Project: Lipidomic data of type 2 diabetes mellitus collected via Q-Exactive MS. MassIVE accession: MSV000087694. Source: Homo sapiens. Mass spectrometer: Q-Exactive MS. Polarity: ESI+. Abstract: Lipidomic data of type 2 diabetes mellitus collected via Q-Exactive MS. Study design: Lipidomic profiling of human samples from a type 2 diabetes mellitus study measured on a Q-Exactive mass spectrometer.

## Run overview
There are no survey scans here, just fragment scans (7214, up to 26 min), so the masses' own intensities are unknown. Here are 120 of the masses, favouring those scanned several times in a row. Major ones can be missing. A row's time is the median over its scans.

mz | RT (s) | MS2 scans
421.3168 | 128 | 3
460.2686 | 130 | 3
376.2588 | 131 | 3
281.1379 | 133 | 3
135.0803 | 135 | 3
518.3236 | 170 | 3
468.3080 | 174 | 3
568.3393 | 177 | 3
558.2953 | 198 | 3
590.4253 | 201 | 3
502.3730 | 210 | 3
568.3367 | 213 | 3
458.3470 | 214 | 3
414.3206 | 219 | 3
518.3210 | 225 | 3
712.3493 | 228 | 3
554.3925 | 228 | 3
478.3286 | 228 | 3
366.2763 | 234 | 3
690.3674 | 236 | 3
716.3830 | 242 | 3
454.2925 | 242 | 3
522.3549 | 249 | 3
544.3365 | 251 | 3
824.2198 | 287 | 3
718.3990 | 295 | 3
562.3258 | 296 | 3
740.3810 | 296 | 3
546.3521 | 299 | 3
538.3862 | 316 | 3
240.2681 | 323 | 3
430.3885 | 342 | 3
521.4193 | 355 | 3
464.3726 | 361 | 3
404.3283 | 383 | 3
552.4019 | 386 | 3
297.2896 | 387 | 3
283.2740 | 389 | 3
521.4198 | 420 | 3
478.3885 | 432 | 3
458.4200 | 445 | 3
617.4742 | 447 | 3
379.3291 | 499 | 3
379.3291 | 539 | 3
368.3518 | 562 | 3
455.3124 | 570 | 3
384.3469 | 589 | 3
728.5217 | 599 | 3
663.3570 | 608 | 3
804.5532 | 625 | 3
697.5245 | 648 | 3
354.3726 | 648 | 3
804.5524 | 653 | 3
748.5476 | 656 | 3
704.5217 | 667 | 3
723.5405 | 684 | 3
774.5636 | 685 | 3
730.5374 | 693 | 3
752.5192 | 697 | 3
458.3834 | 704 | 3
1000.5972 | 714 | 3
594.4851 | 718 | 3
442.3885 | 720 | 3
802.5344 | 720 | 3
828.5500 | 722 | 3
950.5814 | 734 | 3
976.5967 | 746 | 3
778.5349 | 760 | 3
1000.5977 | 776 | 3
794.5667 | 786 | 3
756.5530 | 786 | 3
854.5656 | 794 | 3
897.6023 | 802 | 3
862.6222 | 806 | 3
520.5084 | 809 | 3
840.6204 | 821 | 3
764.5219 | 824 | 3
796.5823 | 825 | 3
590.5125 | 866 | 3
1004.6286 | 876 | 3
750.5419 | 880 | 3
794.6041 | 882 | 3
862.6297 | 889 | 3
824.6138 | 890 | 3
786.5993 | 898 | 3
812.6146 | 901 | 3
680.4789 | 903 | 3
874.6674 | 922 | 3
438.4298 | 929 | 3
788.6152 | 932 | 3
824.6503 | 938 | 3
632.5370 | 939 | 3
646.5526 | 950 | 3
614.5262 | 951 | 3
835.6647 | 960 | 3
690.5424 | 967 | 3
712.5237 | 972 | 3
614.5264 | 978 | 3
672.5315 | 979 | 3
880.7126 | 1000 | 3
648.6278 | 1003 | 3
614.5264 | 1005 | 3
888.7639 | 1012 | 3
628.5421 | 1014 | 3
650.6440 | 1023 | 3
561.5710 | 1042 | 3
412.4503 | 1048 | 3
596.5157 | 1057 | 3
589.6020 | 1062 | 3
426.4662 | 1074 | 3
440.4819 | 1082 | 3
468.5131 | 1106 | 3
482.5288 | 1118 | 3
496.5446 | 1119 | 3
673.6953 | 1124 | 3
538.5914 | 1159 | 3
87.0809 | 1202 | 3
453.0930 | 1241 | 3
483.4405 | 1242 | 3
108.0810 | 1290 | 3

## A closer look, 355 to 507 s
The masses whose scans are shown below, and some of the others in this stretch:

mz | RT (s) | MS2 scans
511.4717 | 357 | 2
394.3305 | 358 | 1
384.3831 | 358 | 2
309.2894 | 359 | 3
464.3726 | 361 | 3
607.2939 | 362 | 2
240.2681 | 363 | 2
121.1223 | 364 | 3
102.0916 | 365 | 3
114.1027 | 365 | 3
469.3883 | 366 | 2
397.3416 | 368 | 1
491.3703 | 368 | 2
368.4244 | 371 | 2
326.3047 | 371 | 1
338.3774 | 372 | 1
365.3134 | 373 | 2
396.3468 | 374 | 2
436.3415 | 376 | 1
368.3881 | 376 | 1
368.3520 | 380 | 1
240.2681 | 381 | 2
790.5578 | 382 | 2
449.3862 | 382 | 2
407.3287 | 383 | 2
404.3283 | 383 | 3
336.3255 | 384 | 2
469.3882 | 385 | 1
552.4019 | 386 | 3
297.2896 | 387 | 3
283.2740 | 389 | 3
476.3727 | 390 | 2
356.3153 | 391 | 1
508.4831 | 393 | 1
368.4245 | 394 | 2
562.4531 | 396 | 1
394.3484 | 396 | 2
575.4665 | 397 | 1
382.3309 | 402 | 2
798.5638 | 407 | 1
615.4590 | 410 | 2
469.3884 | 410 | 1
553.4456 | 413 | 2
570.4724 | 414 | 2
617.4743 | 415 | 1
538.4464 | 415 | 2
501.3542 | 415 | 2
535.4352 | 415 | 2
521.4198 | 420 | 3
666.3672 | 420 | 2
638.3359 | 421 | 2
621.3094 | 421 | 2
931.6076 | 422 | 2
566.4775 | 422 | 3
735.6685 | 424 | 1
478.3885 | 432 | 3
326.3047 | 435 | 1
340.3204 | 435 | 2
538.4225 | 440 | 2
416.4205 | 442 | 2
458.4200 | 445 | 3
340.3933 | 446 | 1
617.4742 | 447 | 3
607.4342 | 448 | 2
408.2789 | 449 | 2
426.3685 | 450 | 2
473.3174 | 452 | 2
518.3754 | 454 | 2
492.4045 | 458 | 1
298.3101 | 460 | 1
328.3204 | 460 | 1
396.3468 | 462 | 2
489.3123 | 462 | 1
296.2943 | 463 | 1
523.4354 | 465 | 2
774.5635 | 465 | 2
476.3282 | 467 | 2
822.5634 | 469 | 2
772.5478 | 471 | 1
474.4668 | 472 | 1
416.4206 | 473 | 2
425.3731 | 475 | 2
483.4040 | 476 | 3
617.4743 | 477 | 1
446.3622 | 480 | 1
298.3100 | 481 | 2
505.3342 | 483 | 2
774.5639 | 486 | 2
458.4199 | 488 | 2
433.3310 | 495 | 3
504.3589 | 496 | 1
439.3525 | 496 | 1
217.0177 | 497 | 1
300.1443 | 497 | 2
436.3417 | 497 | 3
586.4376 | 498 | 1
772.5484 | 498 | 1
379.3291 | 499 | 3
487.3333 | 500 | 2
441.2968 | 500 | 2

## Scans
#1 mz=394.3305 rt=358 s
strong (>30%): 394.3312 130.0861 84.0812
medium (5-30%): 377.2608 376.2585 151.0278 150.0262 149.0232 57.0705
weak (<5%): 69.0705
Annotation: The ion is C24H44NO3+. Estimated probability 0.99. Class: Carboxylic acids and derivatives.
Annotated peaks: 57.0705 = C4H9+; 84.0812 = C5H10N+; 130.0861 = C6H12NO2+; 394.3312 = C24H44NO3+ precursor

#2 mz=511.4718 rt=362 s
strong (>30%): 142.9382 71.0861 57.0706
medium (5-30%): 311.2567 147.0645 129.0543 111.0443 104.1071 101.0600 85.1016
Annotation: Ion formula probably C32H63O4+. Another ion of the same compound would help confirm this. Estimated probability 0.87.
Annotated peaks: 57.0706 = C4H9+; 71.0861 = C5H11+; 85.1016 = C6H13+; 101.0600 = C5H9O2+; 111.0443 = C6H7O2+; 129.0543 = C6H9O3+; 147.0645 = C6H11O4+

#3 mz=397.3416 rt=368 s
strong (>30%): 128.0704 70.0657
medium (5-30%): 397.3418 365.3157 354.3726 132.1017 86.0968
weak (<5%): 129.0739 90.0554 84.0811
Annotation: Ion formula probably C23H45N2O3+. Estimated probability 0.70. Class: Carboxylic acids and derivatives.
Annotated peaks: 70.0657 = C4H8N+; 84.0811 = C5H10N+; 86.0968 = C5H12N+; 90.0554 = C3H8NO2+; 128.0704 = C6H10NO2+; 132.1017 = C6H14NO2+; 365.3157 = C22H41N2O2+ loss of CH4O; 397.3418 = C23H45N2O3+ precursor

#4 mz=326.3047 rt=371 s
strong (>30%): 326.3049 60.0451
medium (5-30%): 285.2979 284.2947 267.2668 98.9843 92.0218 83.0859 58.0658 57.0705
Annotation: The ion is C20H40NO2+. Estimated probability 1.00.
Annotated peaks: 57.0705 = C4H9+; 58.0658 = C3H8N+; 60.0451 = C2H6NO+; 83.0859 = C6H11+; 284.2947 = C18H38NO+ loss of C2H2O; 326.3049 = C20H40NO2+ precursor

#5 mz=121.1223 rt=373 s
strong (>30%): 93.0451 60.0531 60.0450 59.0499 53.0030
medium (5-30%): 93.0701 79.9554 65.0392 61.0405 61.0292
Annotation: Unknown.

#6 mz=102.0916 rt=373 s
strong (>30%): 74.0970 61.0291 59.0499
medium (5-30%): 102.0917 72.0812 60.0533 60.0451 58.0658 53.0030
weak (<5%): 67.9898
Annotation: Ion formula probably C5H12NO+. May be an in-source fragment. Estimated probability 0.90.
Annotated peaks: 58.0658 = C3H8N+ loss of C2H4O; 59.0499 = C3H7O+ loss of C2H5N; 60.0451 = C2H6NO+ loss of C3H6; 72.0812 = C4H10N+ loss of CH2O; 74.0970 = C4H12N+ loss of CO; 102.0917 = C5H12NO+ precursor

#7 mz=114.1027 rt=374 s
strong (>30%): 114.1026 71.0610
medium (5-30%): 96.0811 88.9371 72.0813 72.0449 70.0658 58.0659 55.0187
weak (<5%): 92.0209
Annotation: Likely formula C5H11N3 ([M+H]+, ion C5H12N3+). Estimated probability 0.73.
Annotated peaks: 58.0659 = C3H8N+ loss of C2H4N2; 70.0658 = C4H8N+ loss of CH4N2; 71.0610 = C3H7N2+ loss of C2H5N; 72.0813 = C4H10N+ loss of CH2N2; 114.1026 = C5H12N3+ precursor

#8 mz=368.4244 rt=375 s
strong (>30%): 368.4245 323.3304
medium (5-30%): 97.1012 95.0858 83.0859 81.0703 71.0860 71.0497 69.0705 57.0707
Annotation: Ion formula probably C25H54N+. The call may need more than this one scan.

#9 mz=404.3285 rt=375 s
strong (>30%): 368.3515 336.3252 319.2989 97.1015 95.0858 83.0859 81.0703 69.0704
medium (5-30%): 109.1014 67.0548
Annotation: Ion formula probably C23H47ClNO2+. Estimated probability 0.52.
Annotated peaks: 67.0548 = C5H7+; 69.0704 = C5H9+; 81.0703 = C6H9+; 83.0859 = C6H11+; 95.0858 = C7H11+; 97.1015 = C7H13+; 109.1014 = C8H13+

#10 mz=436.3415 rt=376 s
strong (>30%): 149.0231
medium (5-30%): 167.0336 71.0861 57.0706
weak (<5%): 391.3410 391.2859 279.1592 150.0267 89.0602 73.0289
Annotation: Likely formula C26H42O4 ([M+NH4]+, ion C26H46NO4+). Estimated probability 0.92. Class: Benzene and substituted derivatives.
Possible structures for C26H42O4 [M+NH4]+ (probability): Dinonyl phthalate, CCCCCCCCCOC(=O)c1ccccc1C(=O)OCCCCCCCCC 0.11; Octyl decyl phthalate, CCCCCCCCCCOC(=O)c1ccccc1C(=O)OCCCCCCCC 0.05; 1-O-heptyl 2-O-undecyl benzene-1,2-dicarboxylate, CCCCCCCCCCCOC(=O)c1ccccc1C(=O)OCCCCCCC 0.04; bis(2-ethylheptyl) benzene-1,2-dicarboxylate, CCCCCC(CC)COC(=O)c1ccccc1C(=O)OCC(CC)CCCCC 0.03; something else 0.77
Annotated peaks: 57.0706 = C4H9+; 71.0861 = C5H11+; 149.0231 = C8H5O3+; 167.0336 = C8H7O4+; 279.1592 = C16H23O4+ loss of C10H23N

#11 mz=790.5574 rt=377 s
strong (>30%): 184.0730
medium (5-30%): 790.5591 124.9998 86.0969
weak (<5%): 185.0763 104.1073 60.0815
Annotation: A weak lead: PC 34:2;O2, C42H80NO10P, [M+H]+. Estimated probability 0.63.
Annotated peaks: 86.0969 = C5H12N+; 124.9998 = C2H6O4P+; 184.0730 = C5H15NO4P+; 790.5591 = C42H81NO10P+ precursor

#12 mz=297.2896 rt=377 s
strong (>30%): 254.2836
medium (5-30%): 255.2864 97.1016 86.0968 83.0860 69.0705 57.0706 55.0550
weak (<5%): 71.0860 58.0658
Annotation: Ion formula probably C18H37N2O+.

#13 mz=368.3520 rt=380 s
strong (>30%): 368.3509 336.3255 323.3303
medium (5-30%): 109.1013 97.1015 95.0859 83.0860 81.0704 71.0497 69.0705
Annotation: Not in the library, but it fragments like FA 22:1 offset by +29.0265 = +CH3N. That gives C23H45NO2 ([M+H]+). Treat the relationship as a lead only.
Annotated peaks: 69.0705 = C5H9+; 71.0497 = C4H7O+; 81.0704 = C6H9+; 83.0860 = C6H11+; 95.0859 = C7H11+; 97.1015 = C7H13+; 109.1013 = C8H13+; 368.3509 = C23H46NO2+ precursor

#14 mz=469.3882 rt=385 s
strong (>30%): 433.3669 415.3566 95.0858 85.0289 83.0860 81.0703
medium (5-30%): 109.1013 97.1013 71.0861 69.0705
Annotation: Ion C28H53O5+; neutral C28H52O5, RDBE 3; structure open.
Annotated peaks: 69.0705 = C5H9+; 71.0861 = C5H11+; 81.0703 = C6H9+; 83.0860 = C6H11+; 85.0289 = C4H5O2+; 95.0858 = C7H11+; 97.1013 = C7H13+; 109.1013 = C8H13+; 415.3566 = C28H47O2+ loss of 3 H2O; 433.3669 = C28H49O3+ loss of 2 H2O

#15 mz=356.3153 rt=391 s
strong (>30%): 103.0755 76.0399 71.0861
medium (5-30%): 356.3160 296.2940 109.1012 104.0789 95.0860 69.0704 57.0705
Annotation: Likely formula C21H41NO3 ([M+H]+, ion C21H42NO3+). Estimated probability 0.96.
Annotated peaks: 57.0705 = C4H9+; 69.0704 = C5H9+; 71.0861 = C5H11+; 76.0399 = C2H6NO2+; 95.0860 = C7H11+; 103.0755 = C5H11O2+; 109.1012 = C8H13+; 356.3160 = C21H42NO3+ precursor

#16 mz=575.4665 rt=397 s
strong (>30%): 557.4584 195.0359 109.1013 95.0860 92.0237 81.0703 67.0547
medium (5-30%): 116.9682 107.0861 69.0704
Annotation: The ion is C36H63O5+. Estimated probability 0.95.
Annotated peaks: 67.0547 = C5H7+; 69.0704 = C5H9+; 81.0703 = C6H9+; 95.0860 = C7H11+; 107.0861 = C8H11+; 109.1013 = C8H13+; 557.4584 = C36H61O4+ loss of H2O

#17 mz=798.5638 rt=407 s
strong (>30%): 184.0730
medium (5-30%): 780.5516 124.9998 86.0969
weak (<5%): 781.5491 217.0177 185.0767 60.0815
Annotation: Lipid PC 36:4;O (C44H80NO9P, [M+H]+); chains and positions are not fixed. Estimated probability 0.93.
Annotated peaks: 86.0969 = C5H12N+; 124.9998 = C2H6O4P+; 184.0730 = C5H15NO4P+

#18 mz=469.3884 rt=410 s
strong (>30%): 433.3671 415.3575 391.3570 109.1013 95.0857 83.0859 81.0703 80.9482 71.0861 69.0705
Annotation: Likely formula C28H52O5 ([M+H]+, ion C28H53O5+). Estimated probability 0.76.
Annotated peaks: 69.0705 = C5H9+; 71.0861 = C5H11+; 81.0703 = C6H9+; 83.0859 = C6H11+; 95.0857 = C7H11+; 109.1013 = C8H13+; 391.3570 = C26H47O2+ loss of C2H6O3; 415.3575 = C28H47O2+ loss of 3 H2O; 433.3671 = C28H49O3+ loss of 2 H2O

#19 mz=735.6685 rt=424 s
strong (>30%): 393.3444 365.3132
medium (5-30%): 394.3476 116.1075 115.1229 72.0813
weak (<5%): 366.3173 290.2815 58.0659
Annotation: Low-mass fragments fit 116.1075 C6H14NO+, 115.1229 C6H15N2+, 72.0813 C4H10N+.

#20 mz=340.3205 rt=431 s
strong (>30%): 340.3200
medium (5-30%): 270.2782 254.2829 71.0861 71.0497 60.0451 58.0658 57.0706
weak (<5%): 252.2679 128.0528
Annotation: The ion is C21H42NO2+. Estimated probability 0.99.
Annotated peaks: 57.0706 = C4H9+; 58.0658 = C3H8N+; 60.0451 = C2H6NO+; 71.0497 = C4H7O+; 71.0861 = C5H11+; 340.3200 = C21H42NO2+ precursor

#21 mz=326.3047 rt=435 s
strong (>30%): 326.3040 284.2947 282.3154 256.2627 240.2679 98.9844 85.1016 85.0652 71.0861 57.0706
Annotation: The ion is C20H40NO2+. Estimated probability 0.99.
Annotated peaks: 57.0706 = C4H9+; 71.0861 = C5H11+; 85.0652 = C5H9O+; 85.1016 = C6H13+; 282.3154 = C19H40N+ loss of CO2; 284.2947 = C18H38NO+ loss of C2H2O; 326.3040 = C20H40NO2+ precursor

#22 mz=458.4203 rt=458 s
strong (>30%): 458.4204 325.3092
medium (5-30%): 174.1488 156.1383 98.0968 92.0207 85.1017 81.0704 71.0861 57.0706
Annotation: Ion formula probably C27H56NO4+. Estimated probability 0.60.
Annotated peaks: 57.0706 = C4H9+; 71.0861 = C5H11+; 81.0704 = C6H9+; 85.1017 = C6H13+; 98.0968 = C6H12N+; 156.1383 = C9H18NO+; 174.1488 = C9H20NO2+; 458.4204 = C27H56NO4+ precursor

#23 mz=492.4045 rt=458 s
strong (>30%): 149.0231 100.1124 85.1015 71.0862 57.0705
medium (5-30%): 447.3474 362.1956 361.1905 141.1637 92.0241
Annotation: Ion formula probably C30H54NO4+. Estimated probability 0.82. Class: Benzene and substituted derivatives.
Annotated peaks: 57.0705 = C4H9+; 71.0862 = C5H11+; 85.1015 = C6H13+; 141.1637 = C10H21+; 149.0231 = C8H5O3+; 447.3474 = C28H47O4+ loss of C2H7N

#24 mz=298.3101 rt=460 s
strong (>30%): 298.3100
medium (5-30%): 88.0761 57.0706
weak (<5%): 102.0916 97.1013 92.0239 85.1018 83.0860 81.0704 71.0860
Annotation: Tentatively nonadecanamide, CCCCCCCCCCCCCCCCCCC(N)=O or a related isomer (C19H39NO, [M+H]+). Estimated probability 0.54.
Annotated peaks: 57.0706 = C4H9+; 71.0860 = C5H11+; 81.0704 = C6H9+; 83.0860 = C6H11+; 85.1018 = C6H13+; 88.0761 = C4H10NO+; 97.1013 = C7H13+; 102.0916 = C5H12NO+ loss of C14H28; 298.3100 = C19H40NO+ precursor

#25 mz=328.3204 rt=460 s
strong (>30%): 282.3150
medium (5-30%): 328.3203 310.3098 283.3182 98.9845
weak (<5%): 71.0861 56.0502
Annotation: Likely formula C20H41NO2 ([M+H]+, ion C20H42NO2+). Estimated probability 0.94.
Annotated peaks: 56.0502 = C3H6N+; 282.3150 = C19H40N+ loss of CH2O2; 328.3203 = C20H42NO2+ precursor

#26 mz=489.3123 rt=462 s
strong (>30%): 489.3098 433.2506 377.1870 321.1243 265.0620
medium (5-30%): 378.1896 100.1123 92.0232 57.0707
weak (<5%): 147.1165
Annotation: Likely formula C29H45O4P ([M+H]+, ion C29H46O4P+). Estimated probability 0.94. Class: Organic phosphoric acids and derivatives.
Annotated peaks: 57.0707 = C4H9+; 147.1165 = C11H15+; 265.0620 = C13H14O4P+; 377.1870 = C21H30O4P+ loss of C8H16; 433.2506 = C25H38O4P+ loss of C4H8; 489.3098 = C29H46O4P+ precursor

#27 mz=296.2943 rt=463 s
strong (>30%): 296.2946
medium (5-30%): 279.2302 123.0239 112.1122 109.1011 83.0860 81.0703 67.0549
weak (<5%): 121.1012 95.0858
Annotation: The ion is C19H38NO+. Estimated probability 0.99.
Annotated peaks: 67.0549 = C5H7+; 81.0703 = C6H9+; 83.0860 = C6H11+; 95.0858 = C7H11+; 109.1011 = C8H13+ loss of C11H25NO; 112.1122 = C7H14N+ loss of C12H24O; 121.1012 = C9H13+; 296.2946 = C19H38NO+ precursor

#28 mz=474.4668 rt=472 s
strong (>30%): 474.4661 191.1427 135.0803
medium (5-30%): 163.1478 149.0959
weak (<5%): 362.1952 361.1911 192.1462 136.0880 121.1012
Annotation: Best formula C32H59NO as [M+H]+; not identified further.
Annotated peaks: 121.1012 = C9H13+; 135.0803 = C9H11O+; 149.0959 = C10H13O+; 163.1478 = C12H19+; 191.1427 = C13H19O+; 474.4661 = C32H60NO+ precursor

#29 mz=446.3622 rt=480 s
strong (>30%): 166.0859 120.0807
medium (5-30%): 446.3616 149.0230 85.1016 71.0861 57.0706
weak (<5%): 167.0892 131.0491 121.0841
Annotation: C28H47NO3, [M+H]+, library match (level 2). SMILES CCCCCCCCCCCCCCCCCCC(=O)NC(Cc1ccccc1)C(=O)O The spectrum does not place double bonds or branches.
Annotated peaks: 120.0807 = C8H10N+; 131.0491 = C9H7O+; 166.0859 = C9H12NO2+; 446.3616 = C28H48NO3+ precursor

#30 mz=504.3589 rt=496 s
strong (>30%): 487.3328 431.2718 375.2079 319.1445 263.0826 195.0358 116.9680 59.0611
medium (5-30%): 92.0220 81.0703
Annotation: Ion formula probably C30H51NO3P+. Another ion of the same compound would help confirm this. Estimated probability 0.89.
Annotated peaks: 81.0703 = C6H9+; 375.2079 = C22H32O3P+ loss of C8H19N; 431.2718 = C26H40O3P+ loss of C4H11N; 487.3328 = C30H48O3P+ loss of NH3

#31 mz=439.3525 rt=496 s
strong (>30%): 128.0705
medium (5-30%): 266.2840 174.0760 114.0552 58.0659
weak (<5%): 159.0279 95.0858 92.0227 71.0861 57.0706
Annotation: Ion formula probably C25H47N2O4+. Estimated probability 0.53.
Annotated peaks: 57.0706 = C4H9+; 58.0659 = C3H8N+; 114.0552 = C5H8NO2+; 128.0705 = C6H10NO2+; 174.0760 = C7H12NO4+; 266.2840 = C18H36N+ loss of C7H11NO4

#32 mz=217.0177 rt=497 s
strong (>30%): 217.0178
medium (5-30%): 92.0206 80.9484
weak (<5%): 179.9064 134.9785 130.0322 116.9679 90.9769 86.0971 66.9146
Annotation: Reads as inorganic or metal-containing ion. This scan alone may not settle the call. Estimated probability 0.78.

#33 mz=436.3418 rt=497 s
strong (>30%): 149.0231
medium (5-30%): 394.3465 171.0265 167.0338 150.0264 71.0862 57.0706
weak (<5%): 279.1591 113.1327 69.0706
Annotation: Likely formula C26H42O4 ([M+NH4]+, ion C26H46NO4+). Estimated probability 0.90. Class: Benzene and substituted derivatives.
Possible structures for C26H42O4 [M+NH4]+ (probability): Dinonyl phthalate, CCCCCCCCCOC(=O)c1ccccc1C(=O)OCCCCCCCCC 0.11; Octyl decyl phthalate, CCCCCCCCCCOC(=O)c1ccccc1C(=O)OCCCCCCCC 0.05; 1-O-heptyl 2-O-undecyl benzene-1,2-dicarboxylate, CCCCCCCCCCCOC(=O)c1ccccc1C(=O)OCCCCCCC 0.04; bis(2-ethylheptyl) benzene-1,2-dicarboxylate, CCCCCC(CC)COC(=O)c1ccccc1C(=O)OCC(CC)CCCCC 0.03; something else 0.77
Annotated peaks: 57.0706 = C4H9+; 71.0862 = C5H11+; 149.0231 = C8H5O3+; 167.0338 = C8H7O4+; 279.1591 = C16H23O4+ loss of C10H23N

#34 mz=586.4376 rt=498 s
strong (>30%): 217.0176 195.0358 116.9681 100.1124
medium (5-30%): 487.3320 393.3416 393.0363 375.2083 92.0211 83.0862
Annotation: Low-mass fragments fit 100.1124 C6H14N+, 83.0862 C6H11+.

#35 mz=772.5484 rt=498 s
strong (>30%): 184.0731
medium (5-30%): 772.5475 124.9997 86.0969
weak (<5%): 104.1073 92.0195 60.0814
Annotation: Probably PC 34:3;O, C42H78NO9P, as [M+H]+. Estimated probability 0.87.
Annotated peaks: 86.0969 = C5H12N+; 124.9997 = C2H6O4P+; 184.0731 = C5H15NO4P+; 772.5475 = C42H79NO9P+ precursor

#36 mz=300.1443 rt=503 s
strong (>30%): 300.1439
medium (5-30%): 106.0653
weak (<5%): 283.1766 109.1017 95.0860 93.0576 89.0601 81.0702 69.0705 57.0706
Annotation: Ion formula probably C14H22NO6+. This scan alone may not settle the call. Estimated probability 0.77.
Annotated peaks: 57.0706 = C4H9+; 69.0705 = C5H9+; 81.0702 = C6H9+; 89.0601 = C4H9O2+; 93.0576 = C6H7N+•; 95.0860 = C7H11+; 106.0653 = C7H8N+ loss of C7H14O6; 109.1017 = C8H13+ loss of C6H9NO6; 300.1439 = C14H22NO6+ precursor

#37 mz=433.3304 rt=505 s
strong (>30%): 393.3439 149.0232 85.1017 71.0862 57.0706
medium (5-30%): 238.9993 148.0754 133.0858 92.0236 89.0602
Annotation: Likely formula C27H44O4 ([M+H]+, ion C27H45O4+). Estimated probability 0.86. Class: Benzene and substituted derivatives.
Possible structures for C27H44O4 [M+H]+ (probability): CC(C)CCCCCCCOC(=O)c1ccccc1C(=O)OCCCCCCC(C)C 0.14; 2-O-decyl 1-O-nonyl benzene-1,2-dicarboxylate, CCCCCCCCCCOC(=O)c1ccccc1C(=O)OCCCCCCCCC 0.09; something else 0.77
Annotated peaks: 57.0706 = C4H9+; 71.0862 = C5H11+; 85.1017 = C6H13+; 149.0232 = C8H5O3+

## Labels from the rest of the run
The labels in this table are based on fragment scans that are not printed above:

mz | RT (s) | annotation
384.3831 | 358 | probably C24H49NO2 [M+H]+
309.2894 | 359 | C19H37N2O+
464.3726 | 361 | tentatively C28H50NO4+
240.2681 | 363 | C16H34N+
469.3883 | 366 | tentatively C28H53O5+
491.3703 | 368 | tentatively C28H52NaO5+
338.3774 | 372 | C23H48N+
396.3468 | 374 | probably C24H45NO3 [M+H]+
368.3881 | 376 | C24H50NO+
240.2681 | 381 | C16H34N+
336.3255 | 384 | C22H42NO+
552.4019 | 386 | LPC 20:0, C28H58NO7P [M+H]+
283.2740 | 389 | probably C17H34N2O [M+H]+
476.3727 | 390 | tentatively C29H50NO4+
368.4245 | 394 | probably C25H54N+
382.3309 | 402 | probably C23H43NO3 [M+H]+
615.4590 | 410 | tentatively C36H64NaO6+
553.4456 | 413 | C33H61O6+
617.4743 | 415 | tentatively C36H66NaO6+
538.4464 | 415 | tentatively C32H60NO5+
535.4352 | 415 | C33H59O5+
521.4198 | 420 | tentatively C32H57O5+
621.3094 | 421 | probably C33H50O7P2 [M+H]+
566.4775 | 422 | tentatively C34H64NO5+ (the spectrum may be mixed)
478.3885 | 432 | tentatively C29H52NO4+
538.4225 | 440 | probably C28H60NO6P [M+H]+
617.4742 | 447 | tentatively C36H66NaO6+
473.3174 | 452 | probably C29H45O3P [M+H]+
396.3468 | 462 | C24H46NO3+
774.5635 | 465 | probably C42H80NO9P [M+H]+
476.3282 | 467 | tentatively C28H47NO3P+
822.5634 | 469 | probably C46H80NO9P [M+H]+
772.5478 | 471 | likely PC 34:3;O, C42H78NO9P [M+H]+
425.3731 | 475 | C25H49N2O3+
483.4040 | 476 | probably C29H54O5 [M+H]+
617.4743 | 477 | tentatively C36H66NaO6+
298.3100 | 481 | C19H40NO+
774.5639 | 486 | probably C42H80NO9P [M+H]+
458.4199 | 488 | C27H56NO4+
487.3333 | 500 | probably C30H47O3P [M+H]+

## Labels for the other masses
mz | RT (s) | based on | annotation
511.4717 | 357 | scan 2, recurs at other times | tentatively C32H63O4+ (perhaps background, or a peak's tail)
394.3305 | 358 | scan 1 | C24H44NO3+
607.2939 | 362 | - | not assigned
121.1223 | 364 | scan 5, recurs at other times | not assigned (perhaps background, or a peak's tail)
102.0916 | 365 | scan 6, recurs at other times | tentatively C5H12NO+ (perhaps background, or a peak's tail)
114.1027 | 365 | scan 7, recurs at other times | probably C5H11N3 [M+H]+ (perhaps background, or a peak's tail)
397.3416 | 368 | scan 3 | tentatively C23H45N2O3+
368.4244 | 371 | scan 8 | tentatively C25H54N+
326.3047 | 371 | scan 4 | C20H40NO2+
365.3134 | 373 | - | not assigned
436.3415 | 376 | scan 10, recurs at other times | probably C26H42O4 [M+NH4]+ (perhaps background, or a peak's tail)
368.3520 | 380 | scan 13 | probably C23H45NO2 [M+H]+
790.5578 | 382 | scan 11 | tentatively PC 34:2;O2, C42H80NO10P [M+H]+
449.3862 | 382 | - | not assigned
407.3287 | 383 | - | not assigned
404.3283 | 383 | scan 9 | tentatively C23H47ClNO2+
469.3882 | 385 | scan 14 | C28H53O5+
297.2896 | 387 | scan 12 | tentatively C18H37N2O+
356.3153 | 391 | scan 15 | probably C21H41NO3 [M+H]+
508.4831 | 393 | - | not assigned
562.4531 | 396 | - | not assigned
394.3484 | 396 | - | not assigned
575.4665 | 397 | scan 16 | C36H63O5+
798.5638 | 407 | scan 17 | PC 36:4;O, C44H80NO9P [M+H]+
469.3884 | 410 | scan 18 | probably C28H52O5 [M+H]+
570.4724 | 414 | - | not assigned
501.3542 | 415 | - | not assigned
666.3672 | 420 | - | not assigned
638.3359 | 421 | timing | probably [M+NH4]+ of the molecule that gives 621.3094 (C33H50O7P2)
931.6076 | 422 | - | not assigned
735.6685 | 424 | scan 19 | not assigned
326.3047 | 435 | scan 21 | C20H40NO2+
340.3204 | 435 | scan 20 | C21H42NO2+
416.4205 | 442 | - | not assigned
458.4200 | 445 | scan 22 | tentatively C27H56NO4+
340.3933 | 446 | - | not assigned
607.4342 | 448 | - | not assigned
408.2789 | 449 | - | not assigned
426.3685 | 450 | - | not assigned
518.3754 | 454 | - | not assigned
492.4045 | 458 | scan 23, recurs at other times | tentatively C30H54NO4+ (perhaps background, or a peak's tail)
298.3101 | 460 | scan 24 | tentatively nonadecanamide or an isomer, C19H39NO [M+H]+
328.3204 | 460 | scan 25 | probably C20H41NO2 [M+H]+
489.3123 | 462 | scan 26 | probably C29H45O4P [M+H]+
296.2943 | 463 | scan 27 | C19H38NO+
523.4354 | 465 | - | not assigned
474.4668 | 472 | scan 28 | probably C32H59NO [M+H]+
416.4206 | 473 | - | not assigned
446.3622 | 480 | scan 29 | putatively CCCCCCCCCCCCCCCCCCC(=O)NC(Cc1ccccc1)C(=O)O or an isomer, C28H47NO3 [M+H]+
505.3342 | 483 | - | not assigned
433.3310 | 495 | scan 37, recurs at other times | probably C27H44O4 [M+H]+ (perhaps background, or a peak's tail)
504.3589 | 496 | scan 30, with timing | probably [M+NH4]+ of the molecule that gives 487.3333 (C30H47O3P)
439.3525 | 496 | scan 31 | tentatively C25H47N2O4+
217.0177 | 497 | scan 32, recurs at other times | probably an inorganic or metal-containing ion (perhaps background, or a peak's tail)
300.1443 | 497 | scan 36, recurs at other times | tentatively C14H22NO6+ (perhaps background, or a peak's tail)
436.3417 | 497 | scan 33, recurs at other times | probably C26H42O4 [M+NH4]+ (perhaps background, or a peak's tail)
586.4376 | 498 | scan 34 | not assigned
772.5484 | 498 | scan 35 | likely PC 34:3;O, C42H78NO9P [M+H]+
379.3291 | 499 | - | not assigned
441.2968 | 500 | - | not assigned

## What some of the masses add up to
- At 421 s, 2 masses probably come from one molecule, C33H50O7P2: 621.3094 [M+H]+ and 638.3359 [M+NH4]+.
- At 500 s, 2 masses probably come from one molecule, C30H47O3P: 487.3333 [M+H]+ and 504.3589 [M+NH4]+.